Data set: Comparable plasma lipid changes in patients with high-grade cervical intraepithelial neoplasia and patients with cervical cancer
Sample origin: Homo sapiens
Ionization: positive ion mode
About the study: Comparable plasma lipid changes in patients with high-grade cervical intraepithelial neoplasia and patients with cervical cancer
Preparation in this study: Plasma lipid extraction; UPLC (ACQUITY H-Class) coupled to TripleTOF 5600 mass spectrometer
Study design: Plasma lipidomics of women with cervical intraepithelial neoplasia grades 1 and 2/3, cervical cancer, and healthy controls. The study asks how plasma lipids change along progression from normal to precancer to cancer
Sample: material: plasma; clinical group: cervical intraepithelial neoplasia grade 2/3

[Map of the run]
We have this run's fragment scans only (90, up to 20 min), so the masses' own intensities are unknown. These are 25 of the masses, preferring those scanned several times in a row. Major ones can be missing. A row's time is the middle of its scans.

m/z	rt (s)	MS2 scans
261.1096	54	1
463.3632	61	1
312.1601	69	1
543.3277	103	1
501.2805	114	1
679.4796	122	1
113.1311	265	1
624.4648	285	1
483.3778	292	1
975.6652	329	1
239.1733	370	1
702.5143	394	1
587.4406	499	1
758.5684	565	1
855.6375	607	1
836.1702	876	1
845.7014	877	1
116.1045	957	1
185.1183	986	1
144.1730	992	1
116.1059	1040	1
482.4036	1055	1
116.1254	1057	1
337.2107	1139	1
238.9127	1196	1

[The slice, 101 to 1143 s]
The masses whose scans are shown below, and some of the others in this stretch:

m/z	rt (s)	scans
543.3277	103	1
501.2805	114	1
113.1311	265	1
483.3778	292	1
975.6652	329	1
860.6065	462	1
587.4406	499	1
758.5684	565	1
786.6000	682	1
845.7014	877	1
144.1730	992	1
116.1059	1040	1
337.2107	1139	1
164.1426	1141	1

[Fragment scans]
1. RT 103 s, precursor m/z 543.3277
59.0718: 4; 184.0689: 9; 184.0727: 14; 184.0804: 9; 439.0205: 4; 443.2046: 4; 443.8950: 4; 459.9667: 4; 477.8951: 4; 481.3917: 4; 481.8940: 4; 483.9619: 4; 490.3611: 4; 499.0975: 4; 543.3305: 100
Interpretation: Ion formula probably C28H49NO7P+. What was isolated is the M+1 isotope of that ion.

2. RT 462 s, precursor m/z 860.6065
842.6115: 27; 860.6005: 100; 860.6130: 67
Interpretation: Ion formula probably C46H86NO13+. A better scan would help confirm this.

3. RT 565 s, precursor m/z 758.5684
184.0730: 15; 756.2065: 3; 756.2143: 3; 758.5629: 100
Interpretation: Likely the lipid PC 34:2 (C42H80NO8P, [M+H]+).

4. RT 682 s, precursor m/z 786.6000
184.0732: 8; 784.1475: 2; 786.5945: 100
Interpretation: Ion formula probably C44H85NO8P+.
Peaks: 786.5945 C44H85NO8P+ precursor; 184.0732 C5H15NO4P+

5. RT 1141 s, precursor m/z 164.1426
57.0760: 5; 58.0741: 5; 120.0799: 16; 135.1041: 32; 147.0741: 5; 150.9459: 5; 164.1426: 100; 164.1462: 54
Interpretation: C11H18N+; most likely C11H17N as [M+H]+. No structure assigned.
Ranked candidates for C11H17N [M+H]+: 0.42 N,N-diethyl-4-methylaniline, CCN(CC)c1ccc(C)cc1; 0.17 N,N-diethyl-3-methylaniline, CCN(CC)c1cccc(C)c1; 0.41 none of these
Peaks: 164.1426 C11H18N+ precursor; 120.0799 C8H10N+ loss of C3H8

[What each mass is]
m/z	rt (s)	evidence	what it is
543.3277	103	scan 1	perhaps an isotope peak of C28H49NO7P+
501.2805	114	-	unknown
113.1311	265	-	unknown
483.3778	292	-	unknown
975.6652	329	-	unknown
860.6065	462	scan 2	tentatively C46H86NO13+
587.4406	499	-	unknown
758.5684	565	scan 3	likely PC 34:2, C42H80NO8P [M+H]+
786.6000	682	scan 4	tentatively C44H85NO8P+
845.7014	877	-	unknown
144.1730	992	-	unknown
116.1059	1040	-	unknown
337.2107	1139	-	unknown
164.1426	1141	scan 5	probably C11H17N [M+H]+